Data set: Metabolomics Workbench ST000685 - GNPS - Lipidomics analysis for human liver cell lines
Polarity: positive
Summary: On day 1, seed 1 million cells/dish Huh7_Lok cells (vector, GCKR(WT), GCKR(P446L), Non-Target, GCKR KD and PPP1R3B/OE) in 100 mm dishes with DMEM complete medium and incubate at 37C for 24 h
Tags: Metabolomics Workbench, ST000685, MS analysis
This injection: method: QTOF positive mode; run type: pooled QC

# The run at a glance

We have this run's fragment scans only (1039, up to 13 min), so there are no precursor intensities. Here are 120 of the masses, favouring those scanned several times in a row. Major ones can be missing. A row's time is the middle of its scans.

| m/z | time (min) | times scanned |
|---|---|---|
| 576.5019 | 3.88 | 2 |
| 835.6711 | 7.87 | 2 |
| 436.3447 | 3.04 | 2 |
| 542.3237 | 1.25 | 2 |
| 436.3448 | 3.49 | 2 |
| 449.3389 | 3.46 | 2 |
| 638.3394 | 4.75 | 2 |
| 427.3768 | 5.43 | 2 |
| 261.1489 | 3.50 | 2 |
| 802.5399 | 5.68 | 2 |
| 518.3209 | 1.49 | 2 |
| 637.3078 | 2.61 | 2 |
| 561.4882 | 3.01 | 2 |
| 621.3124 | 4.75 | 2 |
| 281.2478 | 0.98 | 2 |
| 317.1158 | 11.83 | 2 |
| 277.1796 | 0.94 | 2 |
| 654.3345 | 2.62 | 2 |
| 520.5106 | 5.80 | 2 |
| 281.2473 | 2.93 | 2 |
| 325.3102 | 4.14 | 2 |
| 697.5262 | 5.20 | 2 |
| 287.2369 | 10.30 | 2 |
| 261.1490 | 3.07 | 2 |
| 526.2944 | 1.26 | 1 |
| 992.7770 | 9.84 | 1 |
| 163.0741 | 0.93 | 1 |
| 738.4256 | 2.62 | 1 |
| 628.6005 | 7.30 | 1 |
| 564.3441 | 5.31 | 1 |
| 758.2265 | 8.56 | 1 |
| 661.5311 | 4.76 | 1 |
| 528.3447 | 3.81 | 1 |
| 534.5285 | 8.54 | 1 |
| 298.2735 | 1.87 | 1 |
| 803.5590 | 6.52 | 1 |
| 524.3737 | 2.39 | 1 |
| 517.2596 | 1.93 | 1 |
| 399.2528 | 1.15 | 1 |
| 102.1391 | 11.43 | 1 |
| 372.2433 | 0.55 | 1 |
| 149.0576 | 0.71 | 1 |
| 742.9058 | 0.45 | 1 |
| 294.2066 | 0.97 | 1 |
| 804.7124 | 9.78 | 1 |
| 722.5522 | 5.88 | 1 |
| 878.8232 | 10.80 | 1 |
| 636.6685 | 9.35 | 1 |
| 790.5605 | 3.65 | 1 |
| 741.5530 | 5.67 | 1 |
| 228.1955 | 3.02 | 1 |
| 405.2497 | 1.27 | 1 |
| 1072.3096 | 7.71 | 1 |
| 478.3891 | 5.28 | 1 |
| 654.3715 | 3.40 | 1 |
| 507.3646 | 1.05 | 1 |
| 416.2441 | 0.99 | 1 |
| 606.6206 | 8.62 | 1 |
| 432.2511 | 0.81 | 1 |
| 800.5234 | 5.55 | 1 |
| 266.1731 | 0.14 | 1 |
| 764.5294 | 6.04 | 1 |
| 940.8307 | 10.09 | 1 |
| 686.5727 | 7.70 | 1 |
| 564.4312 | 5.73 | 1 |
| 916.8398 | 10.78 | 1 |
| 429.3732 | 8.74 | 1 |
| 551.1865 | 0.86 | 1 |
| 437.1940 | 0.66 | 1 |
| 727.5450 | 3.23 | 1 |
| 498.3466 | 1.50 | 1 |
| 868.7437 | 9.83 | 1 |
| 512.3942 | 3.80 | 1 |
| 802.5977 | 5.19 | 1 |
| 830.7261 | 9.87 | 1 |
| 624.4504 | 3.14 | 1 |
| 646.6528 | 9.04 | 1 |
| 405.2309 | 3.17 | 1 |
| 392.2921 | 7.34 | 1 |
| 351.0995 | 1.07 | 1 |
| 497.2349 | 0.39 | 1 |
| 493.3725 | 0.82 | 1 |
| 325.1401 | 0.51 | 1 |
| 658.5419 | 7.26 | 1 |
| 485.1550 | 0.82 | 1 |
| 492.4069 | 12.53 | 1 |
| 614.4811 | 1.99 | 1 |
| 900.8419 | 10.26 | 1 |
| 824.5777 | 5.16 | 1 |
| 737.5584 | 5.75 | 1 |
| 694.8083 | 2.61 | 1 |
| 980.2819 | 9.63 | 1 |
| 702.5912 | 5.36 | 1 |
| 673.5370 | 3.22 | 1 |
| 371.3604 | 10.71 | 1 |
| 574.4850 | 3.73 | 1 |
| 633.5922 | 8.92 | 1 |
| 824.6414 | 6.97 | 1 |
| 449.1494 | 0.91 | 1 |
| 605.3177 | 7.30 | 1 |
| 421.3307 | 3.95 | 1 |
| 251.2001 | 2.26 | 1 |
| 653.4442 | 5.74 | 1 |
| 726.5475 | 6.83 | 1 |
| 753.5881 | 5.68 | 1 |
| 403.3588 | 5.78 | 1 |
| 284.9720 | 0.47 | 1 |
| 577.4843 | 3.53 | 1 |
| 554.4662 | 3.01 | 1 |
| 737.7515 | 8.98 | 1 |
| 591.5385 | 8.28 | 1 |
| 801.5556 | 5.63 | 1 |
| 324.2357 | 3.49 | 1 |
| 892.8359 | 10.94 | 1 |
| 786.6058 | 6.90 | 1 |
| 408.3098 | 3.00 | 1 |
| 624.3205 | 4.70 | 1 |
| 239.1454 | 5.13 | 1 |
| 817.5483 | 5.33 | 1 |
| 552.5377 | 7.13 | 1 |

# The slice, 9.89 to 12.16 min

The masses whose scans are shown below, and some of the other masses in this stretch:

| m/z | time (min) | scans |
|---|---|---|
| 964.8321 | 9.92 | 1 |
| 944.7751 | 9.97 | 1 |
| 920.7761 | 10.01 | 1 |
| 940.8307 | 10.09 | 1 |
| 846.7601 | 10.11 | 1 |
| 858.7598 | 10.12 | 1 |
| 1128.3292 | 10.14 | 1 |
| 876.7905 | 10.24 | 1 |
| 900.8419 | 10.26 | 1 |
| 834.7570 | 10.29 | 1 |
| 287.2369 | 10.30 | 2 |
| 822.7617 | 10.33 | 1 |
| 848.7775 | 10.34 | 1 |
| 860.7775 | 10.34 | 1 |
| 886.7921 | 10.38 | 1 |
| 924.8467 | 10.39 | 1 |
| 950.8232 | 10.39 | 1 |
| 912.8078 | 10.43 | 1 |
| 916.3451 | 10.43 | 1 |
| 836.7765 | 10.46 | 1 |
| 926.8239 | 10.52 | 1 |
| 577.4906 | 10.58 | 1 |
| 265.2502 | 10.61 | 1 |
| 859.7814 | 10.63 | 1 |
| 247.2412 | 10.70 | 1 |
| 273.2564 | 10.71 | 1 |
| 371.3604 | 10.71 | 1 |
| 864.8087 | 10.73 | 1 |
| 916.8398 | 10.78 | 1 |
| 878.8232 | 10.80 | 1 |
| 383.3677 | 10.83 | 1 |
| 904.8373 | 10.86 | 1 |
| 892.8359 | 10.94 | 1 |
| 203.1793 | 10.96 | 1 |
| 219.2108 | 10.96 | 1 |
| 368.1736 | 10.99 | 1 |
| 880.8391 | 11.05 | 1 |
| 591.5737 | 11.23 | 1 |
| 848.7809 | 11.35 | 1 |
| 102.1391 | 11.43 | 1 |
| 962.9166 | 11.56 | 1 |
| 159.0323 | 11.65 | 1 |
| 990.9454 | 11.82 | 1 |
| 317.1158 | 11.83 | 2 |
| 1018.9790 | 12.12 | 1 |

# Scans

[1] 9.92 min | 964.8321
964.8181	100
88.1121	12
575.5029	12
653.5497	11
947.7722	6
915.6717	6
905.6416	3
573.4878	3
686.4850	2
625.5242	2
Ion formula probably C62H110NO6+. Estimated probability 0.73.
Fragment ions:
- 573.4878: C37H65O4+
- 575.5029: C37H67O4+
- 653.5497: C43H73O4+

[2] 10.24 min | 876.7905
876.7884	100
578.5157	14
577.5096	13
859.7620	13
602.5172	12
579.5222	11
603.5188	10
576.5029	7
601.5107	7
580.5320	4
Neutral losses: NH3 to 859.7620. No formula scored well. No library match.

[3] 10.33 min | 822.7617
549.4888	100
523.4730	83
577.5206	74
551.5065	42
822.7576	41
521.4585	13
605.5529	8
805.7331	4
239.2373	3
triacylglycerol; TG 48:1; C51H96O6; [M+NH4]+.
Fragment ions:
- 521.4585: C33H61O4+
- 523.4730: C33H63O4+
- 549.4888: C35H65O4+
- 551.5065: C35H67O4+
- 577.5206: C37H69O4+
- 605.5529: C39H73O4+
- 822.7576: C51H100NO6+ (precursor)

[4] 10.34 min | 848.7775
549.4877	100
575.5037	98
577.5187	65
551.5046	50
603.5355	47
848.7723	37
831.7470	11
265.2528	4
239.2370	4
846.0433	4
Level 3: TG 50:2 | C53H98O6 | [M+NH4]+.
Fragment ions:
- 265.2528: C18H33O+
- 549.4877: C35H65O4+
- 551.5046: C35H67O4+
- 575.5037: C37H67O4+
- 577.5187: C37H69O4+
- 603.5355: C39H71O4+
- 831.7470: C53H99O6+ (loss of NH3)
- 848.7723: C53H102NO6+ (precursor)

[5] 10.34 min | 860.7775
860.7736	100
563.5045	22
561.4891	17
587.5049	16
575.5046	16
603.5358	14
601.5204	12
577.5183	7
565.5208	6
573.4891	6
Lipid: TG 51:3 (C54H98O6, [M+NH4]+).
Fragment ions:
- 561.4891: C36H65O4+
- 563.5045: C36H67O4+
- 565.5208: C36H69O4+
- 573.4891: C37H65O4+
- 575.5046: C37H67O4+
- 577.5183: C37H69O4+
- 587.5049: C38H67O4+
- 601.5204: C39H69O4+
- 603.5358: C39H71O4+
- 860.7736: C54H102NO6+ (precursor)

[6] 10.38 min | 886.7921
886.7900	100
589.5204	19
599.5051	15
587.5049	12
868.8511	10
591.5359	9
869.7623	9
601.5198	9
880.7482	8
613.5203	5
Level 3: TG 53:4 | C56H100O6 | [M+NH4]+.
Fragment ions:
- 587.5049: C38H67O4+
- 589.5204: C38H69O4+
- 591.5359: C38H71O4+
- 599.5051: C39H67O4+
- 601.5198: C39H69O4+
- 613.5203: C40H69O4+
- 869.7623: C56H101O6+ (loss of NH3)
- 886.7900: C56H104NO6+ (precursor)

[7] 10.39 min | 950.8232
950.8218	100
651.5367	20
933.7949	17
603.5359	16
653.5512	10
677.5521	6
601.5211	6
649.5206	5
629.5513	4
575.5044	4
[M+NH4]+ of TG 58:7, C61H104O6 (rule-based lipid annotation). Sum composition; the individual chains are not resolved.
Fragment ions:
- 575.5044: C37H67O4+
- 601.5211: C39H69O4+
- 603.5359: C39H71O4+
- 629.5513: C41H73O4+
- 649.5206: C43H69O4+
- 651.5367: C43H71O4+
- 653.5512: C43H73O4+
- 677.5521: C45H73O4+
- 933.7949: C61H105O6+ (loss of NH3)
- 950.8218: C61H108NO6+ (precursor)

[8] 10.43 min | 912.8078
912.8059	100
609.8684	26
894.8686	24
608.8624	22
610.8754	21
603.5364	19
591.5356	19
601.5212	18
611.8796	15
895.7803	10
Level 3: TG 55:5 | C58H102O6 | [M+NH4]+.
Fragment ions:
- 591.5356: C38H71O4+
- 601.5212: C39H69O4+
- 603.5364: C39H71O4+
- 895.7803: C58H103O6+ (loss of NH3)
- 912.8059: C58H106NO6+ (precursor)

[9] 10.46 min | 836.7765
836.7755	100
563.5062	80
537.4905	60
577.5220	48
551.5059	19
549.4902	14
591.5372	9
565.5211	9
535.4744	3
triacylglycerol; TG 49:1; C52H98O6; [M+NH4]+.
Fragment ions:
- 535.4744: C34H63O4+
- 537.4905: C34H65O4+
- 549.4902: C35H65O4+
- 551.5059: C35H67O4+
- 563.5062: C36H67O4+
- 565.5211: C36H69O4+
- 577.5220: C37H69O4+
- 591.5372: C38H71O4+
- 836.7755: C52H102NO6+ (precursor)

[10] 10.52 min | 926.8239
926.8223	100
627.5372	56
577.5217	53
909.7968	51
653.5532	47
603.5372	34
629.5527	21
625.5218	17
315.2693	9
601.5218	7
Lipid: TG 56:5 (C59H104O6, [M+NH4]+).
Fragment ions:
- 315.2693: C22H35O+
- 577.5217: C37H69O4+
- 601.5218: C39H69O4+
- 603.5372: C39H71O4+
- 625.5218: C41H69O4+
- 627.5372: C41H71O4+
- 629.5527: C41H73O4+
- 653.5532: C43H73O4+
- 909.7968: C59H105O6+ (loss of NH3)
- 926.8223: C59H108NO6+ (precursor)

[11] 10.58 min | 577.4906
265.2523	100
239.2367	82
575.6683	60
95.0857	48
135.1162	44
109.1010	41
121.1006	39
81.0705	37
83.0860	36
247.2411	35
Small ions: 109.1010 C8H13+, 95.0857 C7H11+, 83.0860 C6H11+, 81.0705 C6H9+. No formula scored well. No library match.

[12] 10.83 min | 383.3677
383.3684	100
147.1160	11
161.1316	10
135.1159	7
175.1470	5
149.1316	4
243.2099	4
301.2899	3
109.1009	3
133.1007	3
The ion is C28H47+. Estimated probability 1.00. Likely class: Steroids and steroid derivatives.
Fragment ions:
- 109.1009: C8H13+
- 133.1007: C10H13+
- 135.1159: C10H15+
- 147.1160: C11H15+
- 149.1316: C11H17+
- 161.1316: C12H17+
- 175.1470: C13H19+
- 243.2099: C18H27+
- 301.2899: C22H37+ (loss of C6H10)
- 383.3684: C28H47+ (precursor)

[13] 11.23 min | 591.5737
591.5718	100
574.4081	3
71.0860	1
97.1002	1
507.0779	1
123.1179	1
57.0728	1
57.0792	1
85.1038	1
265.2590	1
Small ions: 123.1179 C9H15+, 97.1002 C7H13+, 71.0860 C5H11+. No formula scored well. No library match.

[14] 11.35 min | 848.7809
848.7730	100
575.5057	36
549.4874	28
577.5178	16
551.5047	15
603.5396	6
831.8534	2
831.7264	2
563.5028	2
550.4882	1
Ion formula probably C53H102NO6+.
Fragment ions:
- 549.4874: C35H65O4+
- 551.5047: C35H67O4+
- 563.5028: C36H67O4+
- 575.5057: C37H67O4+
- 577.5178: C37H69O4+
- 848.7730: C53H102NO6+ (precursor)

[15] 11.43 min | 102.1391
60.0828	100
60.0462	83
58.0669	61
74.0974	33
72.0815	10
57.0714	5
No formula scored well. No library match.

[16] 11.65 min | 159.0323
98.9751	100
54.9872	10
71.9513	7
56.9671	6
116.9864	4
Likely inorganic or metal-containing ion. Estimated probability 0.80.

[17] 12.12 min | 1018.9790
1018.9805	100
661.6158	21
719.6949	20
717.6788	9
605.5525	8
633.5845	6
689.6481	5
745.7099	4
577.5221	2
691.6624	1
[M+NH4]+ of TG 62:1, C65H124O6 (rule-based lipid annotation).
Fragment ions:
- 577.5221: C37H69O4+
- 605.5525: C39H73O4+
- 633.5845: C41H77O4+
- 661.6158: C43H81O4+
- 689.6481: C45H85O4+
- 717.6788: C47H89O4+
- 719.6949: C47H91O4+
- 745.7099: C49H93O4+
- 1018.9805: C65H128NO6+ (precursor)

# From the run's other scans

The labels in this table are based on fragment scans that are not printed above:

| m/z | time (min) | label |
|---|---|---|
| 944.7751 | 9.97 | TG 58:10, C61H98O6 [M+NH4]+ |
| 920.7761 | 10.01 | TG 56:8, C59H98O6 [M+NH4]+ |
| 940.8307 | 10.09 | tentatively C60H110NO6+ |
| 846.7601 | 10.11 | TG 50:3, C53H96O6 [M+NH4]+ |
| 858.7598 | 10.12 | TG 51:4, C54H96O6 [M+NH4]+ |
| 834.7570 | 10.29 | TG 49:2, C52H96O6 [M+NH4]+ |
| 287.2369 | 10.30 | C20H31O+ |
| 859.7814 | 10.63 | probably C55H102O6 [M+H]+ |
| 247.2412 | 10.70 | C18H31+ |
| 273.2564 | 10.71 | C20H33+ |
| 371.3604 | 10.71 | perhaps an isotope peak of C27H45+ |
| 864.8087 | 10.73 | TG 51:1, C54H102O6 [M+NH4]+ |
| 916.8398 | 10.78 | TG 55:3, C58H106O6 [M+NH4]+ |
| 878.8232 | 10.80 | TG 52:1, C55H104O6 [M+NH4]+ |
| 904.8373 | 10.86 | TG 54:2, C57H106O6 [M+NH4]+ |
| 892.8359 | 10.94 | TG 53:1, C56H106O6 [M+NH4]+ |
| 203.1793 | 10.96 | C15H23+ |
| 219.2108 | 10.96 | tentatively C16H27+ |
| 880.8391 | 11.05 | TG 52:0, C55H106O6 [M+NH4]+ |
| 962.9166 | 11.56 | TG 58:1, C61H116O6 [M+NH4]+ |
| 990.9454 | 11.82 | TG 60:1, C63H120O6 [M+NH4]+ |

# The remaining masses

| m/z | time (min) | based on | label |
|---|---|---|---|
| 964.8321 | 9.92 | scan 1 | tentatively C62H110NO6+ |
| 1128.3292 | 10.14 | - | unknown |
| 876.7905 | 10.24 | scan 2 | unknown |
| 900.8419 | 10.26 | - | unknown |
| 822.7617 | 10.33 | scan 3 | TG 48:1, C51H96O6 [M+NH4]+ |
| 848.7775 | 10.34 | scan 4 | TG 50:2, C53H98O6 [M+NH4]+ |
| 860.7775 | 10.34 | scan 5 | TG 51:3, C54H98O6 [M+NH4]+ |
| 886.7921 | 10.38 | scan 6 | TG 53:4, C56H100O6 [M+NH4]+ |
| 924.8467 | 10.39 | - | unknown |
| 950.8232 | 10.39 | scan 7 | TG 58:7, C61H104O6 [M+NH4]+ |
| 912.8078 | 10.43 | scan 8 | TG 55:5, C58H102O6 [M+NH4]+ |
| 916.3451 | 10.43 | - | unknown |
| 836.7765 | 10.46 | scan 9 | TG 49:1, C52H98O6 [M+NH4]+ |
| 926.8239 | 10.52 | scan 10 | TG 56:5, C59H104O6 [M+NH4]+ |
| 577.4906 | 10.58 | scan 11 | unknown |
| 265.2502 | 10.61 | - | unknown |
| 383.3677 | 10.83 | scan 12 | C28H47+ |
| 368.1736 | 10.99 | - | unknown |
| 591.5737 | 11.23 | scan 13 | unknown |
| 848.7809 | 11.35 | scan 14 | tentatively C53H102NO6+ |
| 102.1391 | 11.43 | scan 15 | unknown |
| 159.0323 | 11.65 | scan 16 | probably an inorganic or metal-containing ion |
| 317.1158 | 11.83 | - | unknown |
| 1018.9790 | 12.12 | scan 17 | TG 62:1, C65H124O6 [M+NH4]+ |